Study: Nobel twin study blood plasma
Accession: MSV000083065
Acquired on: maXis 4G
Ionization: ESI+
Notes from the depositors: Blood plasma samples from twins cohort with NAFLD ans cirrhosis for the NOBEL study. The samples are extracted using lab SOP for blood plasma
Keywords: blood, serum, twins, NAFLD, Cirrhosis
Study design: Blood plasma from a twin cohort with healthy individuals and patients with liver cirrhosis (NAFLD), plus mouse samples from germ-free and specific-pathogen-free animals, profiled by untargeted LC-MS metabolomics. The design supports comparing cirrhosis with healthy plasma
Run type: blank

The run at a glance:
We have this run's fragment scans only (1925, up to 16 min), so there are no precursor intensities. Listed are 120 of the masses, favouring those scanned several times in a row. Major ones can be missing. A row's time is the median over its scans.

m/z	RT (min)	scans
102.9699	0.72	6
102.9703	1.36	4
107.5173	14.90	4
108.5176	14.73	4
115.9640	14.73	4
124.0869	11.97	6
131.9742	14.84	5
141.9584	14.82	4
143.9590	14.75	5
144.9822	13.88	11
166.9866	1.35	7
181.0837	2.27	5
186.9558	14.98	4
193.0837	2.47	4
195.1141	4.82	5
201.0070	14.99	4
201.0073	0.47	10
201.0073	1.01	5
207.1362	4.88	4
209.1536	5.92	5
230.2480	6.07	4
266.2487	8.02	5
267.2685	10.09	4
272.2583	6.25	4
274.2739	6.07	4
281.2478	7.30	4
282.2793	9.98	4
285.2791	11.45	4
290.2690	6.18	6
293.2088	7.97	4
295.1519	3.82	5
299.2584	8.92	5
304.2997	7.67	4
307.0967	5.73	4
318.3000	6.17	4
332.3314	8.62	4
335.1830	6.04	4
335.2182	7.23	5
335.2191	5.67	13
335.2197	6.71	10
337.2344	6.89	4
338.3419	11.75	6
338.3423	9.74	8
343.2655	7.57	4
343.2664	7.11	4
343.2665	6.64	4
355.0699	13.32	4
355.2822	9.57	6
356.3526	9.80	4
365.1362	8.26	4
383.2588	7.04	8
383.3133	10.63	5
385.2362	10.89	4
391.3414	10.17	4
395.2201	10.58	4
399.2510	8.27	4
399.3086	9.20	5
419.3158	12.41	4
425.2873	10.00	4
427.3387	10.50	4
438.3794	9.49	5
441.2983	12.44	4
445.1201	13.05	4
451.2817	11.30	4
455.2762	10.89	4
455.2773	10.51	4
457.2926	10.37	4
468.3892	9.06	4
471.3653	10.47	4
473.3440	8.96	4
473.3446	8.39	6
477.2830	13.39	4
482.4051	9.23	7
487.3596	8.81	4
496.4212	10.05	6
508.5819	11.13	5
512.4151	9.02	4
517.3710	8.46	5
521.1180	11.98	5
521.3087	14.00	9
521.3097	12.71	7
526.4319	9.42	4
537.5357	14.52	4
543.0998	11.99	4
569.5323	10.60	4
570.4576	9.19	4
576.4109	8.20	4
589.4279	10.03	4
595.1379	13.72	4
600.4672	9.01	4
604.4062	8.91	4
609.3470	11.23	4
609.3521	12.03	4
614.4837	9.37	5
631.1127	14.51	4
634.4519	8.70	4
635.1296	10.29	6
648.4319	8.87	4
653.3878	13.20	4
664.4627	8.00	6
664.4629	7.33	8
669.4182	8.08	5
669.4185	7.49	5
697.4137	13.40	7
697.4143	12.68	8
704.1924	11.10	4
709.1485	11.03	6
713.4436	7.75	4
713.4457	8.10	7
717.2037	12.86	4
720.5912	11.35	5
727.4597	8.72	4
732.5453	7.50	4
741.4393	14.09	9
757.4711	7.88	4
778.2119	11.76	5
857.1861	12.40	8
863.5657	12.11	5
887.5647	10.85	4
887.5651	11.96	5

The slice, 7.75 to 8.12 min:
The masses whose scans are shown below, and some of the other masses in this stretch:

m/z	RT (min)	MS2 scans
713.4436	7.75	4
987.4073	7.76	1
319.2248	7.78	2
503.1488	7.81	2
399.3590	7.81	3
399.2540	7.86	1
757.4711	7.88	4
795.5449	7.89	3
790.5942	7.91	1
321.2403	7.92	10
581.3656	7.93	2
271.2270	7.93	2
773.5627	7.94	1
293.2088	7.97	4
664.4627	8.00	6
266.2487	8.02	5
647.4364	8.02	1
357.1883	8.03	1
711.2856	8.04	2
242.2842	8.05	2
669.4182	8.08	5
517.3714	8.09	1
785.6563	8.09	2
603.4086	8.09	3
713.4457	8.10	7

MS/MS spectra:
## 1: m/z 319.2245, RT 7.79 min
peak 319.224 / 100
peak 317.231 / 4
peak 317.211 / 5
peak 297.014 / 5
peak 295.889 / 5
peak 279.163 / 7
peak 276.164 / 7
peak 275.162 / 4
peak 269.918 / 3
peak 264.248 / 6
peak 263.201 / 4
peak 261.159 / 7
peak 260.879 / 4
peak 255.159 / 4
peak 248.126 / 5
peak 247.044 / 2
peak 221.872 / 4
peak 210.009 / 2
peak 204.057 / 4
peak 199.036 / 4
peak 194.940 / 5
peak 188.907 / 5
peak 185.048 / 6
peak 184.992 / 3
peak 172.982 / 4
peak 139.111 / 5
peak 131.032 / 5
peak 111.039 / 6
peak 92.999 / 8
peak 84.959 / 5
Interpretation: Ion formula probably C18H32NaO3+. Another ion of the same compound would help confirm this.

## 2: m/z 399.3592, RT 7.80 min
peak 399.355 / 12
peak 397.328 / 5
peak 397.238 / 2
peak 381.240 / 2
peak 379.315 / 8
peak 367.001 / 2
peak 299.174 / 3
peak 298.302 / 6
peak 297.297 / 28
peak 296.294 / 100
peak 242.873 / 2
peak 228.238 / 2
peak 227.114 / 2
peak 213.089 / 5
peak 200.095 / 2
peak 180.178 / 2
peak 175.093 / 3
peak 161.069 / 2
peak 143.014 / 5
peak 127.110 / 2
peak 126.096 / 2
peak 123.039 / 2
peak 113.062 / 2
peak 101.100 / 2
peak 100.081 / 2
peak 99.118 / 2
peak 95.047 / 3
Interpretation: Ion C23H47N2O3+, likely [M+H]+ of C23H46N2O3; structure open. This scan alone may not settle the call. (p = 0.91).
Ranked candidates for C23H46N2O3 [M+H]+: pendecamaine, CCCCCCCCCCCCCCCC(=O)NCCC[N+](C)(C)CC(=O)[O-] 0.45 | something else 0.55
Annotated peaks: 296.294: C19H38NO+ | 399.355: C23H47N2O3+ (precursor)

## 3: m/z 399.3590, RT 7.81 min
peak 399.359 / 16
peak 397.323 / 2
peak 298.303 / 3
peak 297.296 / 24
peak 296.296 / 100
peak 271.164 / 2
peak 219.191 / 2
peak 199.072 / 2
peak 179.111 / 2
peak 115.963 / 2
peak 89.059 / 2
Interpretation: Ion C23H47N2O3+, likely [M+H]+ of C23H46N2O3; structure open. This scan alone may not settle the call. (p = 0.91).
Ranked candidates for C23H46N2O3 [M+H]+: pendecamaine, CCCCCCCCCCCCCCCC(=O)NCCC[N+](C)(C)CC(=O)[O-] 0.45 | something else 0.55
Annotated peaks: 296.296: C19H38NO+ | 399.359: C23H47N2O3+ (precursor)

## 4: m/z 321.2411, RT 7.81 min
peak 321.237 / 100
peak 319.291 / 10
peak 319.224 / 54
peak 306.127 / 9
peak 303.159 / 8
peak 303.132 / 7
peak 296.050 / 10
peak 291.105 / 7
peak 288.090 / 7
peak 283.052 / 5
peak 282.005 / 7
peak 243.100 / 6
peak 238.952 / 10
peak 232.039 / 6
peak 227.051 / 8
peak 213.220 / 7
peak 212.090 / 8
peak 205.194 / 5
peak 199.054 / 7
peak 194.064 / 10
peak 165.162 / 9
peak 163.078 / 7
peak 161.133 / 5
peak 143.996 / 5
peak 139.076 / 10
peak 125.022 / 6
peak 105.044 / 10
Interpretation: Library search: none. No formula scored well. Fragments with one fitting formula: 161.133 C12H17+, 105.044 C6H5N2+.

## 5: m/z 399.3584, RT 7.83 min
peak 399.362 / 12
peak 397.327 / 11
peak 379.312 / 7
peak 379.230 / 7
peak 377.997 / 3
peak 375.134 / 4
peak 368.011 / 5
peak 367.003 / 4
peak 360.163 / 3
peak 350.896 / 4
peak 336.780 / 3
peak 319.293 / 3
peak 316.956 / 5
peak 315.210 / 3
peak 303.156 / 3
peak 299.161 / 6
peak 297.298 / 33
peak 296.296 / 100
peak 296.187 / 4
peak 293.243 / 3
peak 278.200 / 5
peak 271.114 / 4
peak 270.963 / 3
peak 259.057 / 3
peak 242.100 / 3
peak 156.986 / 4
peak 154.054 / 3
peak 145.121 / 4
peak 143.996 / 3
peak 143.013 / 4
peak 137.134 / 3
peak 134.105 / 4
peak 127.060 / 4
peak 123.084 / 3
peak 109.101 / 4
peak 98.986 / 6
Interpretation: Ion C23H47N2O3+, likely [M+H]+ of C23H46N2O3; structure open. (p = 0.97). Likely class: Carboxylic acids and derivatives.
Ranked candidates for C23H46N2O3 [M+H]+: pendecamaine, CCCCCCCCCCCCCCCC(=O)NCCC[N+](C)(C)CC(=O)[O-] 0.50 | something else 0.50
Annotated peaks: 109.101: C8H13+ | 296.296: C19H38NO+ | 399.362: C23H47N2O3+ (precursor)

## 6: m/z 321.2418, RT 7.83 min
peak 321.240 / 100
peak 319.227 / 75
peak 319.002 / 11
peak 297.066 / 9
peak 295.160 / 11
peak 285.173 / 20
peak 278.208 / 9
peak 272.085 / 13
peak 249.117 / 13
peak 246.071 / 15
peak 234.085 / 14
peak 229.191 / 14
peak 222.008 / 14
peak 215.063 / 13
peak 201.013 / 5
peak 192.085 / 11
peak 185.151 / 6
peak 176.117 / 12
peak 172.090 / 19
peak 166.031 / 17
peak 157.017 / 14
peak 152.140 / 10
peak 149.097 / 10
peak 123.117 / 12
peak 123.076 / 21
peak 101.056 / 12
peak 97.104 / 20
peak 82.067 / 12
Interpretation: Ion formula probably C20H33O3+. Much of the strong signal is not assigned to this ion.

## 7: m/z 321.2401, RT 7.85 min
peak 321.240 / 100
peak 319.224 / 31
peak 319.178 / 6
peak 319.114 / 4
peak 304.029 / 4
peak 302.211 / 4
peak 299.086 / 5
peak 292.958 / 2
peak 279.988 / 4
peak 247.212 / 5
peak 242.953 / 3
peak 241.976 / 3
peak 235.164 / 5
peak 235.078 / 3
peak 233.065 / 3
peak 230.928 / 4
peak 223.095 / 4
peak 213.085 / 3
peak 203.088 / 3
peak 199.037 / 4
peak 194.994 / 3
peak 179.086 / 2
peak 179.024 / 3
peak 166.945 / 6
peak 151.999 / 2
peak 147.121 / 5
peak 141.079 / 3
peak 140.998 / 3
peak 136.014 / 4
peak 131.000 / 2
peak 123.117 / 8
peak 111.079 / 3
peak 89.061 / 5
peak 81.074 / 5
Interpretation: Ion formula probably C18H34NaO3+. Another ion of the same compound would help confirm this.

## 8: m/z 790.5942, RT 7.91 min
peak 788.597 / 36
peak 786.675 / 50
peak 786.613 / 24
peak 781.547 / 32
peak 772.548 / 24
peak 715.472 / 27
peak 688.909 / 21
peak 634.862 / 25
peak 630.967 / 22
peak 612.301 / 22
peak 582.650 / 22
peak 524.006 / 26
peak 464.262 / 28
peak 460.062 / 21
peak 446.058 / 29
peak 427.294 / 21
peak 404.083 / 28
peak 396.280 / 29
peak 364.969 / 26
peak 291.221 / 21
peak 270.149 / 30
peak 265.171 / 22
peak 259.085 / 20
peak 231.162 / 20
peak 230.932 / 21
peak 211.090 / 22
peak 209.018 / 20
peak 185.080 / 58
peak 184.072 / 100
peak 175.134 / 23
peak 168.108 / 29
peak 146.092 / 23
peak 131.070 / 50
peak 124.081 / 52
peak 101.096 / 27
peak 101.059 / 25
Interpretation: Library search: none. No formula scored well. Fragments with one fitting formula: 146.092 C5H12N3O2+, 131.070 C6H11O3+, 101.096 C6H13O+.

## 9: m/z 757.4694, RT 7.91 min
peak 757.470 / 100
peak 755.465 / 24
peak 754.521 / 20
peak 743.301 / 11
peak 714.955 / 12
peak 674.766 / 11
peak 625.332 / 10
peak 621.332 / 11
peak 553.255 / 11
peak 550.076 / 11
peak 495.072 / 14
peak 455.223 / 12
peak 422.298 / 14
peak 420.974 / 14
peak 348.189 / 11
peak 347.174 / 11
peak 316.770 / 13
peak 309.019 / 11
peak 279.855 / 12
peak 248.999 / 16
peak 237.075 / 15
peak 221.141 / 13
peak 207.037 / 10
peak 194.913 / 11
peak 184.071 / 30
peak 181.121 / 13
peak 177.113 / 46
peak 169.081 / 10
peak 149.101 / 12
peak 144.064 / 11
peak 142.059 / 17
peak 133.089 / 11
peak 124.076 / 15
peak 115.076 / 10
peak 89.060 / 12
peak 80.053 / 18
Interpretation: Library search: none. No formula scored well. Fragments with one fitting formula: 124.076 C7H10NO+, 89.060 C4H9O2+. Possible markers: 89.060 (polyethylene glycol unit).

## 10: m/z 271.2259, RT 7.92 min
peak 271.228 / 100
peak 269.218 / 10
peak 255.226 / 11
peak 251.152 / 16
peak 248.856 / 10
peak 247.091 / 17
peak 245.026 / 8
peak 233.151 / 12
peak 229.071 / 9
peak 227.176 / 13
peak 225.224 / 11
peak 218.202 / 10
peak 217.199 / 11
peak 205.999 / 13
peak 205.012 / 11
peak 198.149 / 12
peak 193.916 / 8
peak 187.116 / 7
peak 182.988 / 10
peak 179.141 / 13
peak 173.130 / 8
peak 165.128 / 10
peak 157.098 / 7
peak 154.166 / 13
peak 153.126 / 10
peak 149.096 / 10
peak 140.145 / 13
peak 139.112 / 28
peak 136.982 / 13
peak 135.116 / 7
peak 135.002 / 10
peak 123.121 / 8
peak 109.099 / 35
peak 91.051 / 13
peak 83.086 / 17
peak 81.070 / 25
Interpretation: Ion formula probably C16H31O3+. Much of the strong signal is not assigned to this ion.

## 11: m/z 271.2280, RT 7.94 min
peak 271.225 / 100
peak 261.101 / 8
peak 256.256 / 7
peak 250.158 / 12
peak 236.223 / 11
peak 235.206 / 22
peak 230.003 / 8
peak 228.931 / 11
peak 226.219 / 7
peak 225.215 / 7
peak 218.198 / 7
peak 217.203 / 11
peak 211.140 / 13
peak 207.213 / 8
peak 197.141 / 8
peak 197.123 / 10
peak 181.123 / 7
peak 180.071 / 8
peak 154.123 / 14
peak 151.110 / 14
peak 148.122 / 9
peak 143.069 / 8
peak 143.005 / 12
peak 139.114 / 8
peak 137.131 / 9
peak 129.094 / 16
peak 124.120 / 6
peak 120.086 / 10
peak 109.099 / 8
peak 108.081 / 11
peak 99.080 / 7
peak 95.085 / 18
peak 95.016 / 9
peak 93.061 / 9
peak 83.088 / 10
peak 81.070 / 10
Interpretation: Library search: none. No formula scored well. Fragments with one fitting formula: 95.085 C7H11+, 81.070 C6H9+.

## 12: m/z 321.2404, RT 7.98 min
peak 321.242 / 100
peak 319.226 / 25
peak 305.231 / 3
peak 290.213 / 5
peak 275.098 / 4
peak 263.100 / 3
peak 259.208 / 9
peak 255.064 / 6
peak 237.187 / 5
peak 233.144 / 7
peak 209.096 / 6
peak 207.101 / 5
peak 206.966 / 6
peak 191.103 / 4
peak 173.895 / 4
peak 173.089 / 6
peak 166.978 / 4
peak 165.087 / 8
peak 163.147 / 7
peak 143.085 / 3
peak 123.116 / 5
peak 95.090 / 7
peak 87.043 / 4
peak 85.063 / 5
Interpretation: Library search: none. No formula scored well. Fragments with one fitting formula: 163.147 C12H19+, 123.116 C9H15+.

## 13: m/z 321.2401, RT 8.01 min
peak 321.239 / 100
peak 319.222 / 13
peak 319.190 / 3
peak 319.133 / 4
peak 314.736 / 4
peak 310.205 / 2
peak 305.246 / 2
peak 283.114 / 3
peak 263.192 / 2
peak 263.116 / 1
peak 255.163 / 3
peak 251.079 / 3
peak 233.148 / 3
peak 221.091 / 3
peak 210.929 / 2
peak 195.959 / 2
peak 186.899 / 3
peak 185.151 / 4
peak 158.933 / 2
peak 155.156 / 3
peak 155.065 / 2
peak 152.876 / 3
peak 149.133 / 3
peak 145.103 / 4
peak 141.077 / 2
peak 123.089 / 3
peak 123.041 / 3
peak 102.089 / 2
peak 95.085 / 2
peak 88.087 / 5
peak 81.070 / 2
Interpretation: Composition C18H34NaO3+; not identified further. Another ion of the same compound would help confirm this.

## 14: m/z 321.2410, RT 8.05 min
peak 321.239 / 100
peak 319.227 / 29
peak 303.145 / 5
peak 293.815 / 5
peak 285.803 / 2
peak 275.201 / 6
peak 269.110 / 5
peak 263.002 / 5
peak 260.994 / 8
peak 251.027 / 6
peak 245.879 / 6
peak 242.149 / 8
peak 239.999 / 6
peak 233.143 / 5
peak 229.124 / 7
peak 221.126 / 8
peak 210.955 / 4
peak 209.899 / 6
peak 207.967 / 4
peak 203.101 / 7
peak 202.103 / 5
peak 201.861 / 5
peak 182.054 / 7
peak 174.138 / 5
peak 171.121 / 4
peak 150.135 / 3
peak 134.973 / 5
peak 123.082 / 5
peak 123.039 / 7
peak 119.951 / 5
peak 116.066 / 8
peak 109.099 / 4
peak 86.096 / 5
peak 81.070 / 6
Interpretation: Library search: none. No formula scored well. Fragments with one fitting formula: 86.096 C5H12N+, 81.070 C6H9+. Possible markers: 86.096 (leucine or isoleucine immonium).

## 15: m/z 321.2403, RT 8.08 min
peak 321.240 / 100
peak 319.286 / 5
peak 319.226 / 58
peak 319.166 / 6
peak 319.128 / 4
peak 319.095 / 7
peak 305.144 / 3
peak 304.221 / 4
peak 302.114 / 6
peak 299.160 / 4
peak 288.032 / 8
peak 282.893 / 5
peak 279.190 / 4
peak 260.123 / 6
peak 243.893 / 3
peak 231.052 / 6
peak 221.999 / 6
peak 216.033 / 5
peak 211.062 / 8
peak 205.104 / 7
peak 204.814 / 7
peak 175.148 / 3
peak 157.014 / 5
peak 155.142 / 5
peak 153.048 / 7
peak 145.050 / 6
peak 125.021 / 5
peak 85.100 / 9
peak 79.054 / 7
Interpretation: Ion formula probably C18H34NaO3+. Another ion of the same compound would help confirm this.

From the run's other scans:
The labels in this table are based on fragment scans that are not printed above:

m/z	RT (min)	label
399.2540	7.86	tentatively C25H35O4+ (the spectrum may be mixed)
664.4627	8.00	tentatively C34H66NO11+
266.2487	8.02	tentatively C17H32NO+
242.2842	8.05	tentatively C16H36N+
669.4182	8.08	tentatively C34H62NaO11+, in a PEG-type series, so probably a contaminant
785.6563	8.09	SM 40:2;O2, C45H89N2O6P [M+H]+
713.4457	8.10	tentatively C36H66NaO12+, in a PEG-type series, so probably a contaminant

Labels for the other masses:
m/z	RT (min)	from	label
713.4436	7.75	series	likely an ethoxylated polymer, in a series 44.026 Da apart in neutral mass
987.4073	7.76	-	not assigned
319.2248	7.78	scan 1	tentatively C18H32NaO3+
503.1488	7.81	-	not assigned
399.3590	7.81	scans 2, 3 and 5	probably C23H46N2O3 [M+H]+
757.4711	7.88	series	likely an ethoxylated polymer, in a series 44.026 Da apart in neutral mass
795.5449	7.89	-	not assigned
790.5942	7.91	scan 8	not assigned
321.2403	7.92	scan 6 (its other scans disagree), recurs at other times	tentatively C20H33O3+ (the spectrum may be mixed) (perhaps background, or a peak's tail)
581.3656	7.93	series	likely an ethoxylated polymer, in a series 44.026 Da apart in neutral mass
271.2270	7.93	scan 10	tentatively C16H31O3+ (the spectrum may be mixed)
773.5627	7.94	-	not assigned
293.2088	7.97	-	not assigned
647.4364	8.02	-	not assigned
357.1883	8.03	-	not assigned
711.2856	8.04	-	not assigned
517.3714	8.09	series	likely an ethoxylated polymer, in a series 44.026 Da apart in neutral mass
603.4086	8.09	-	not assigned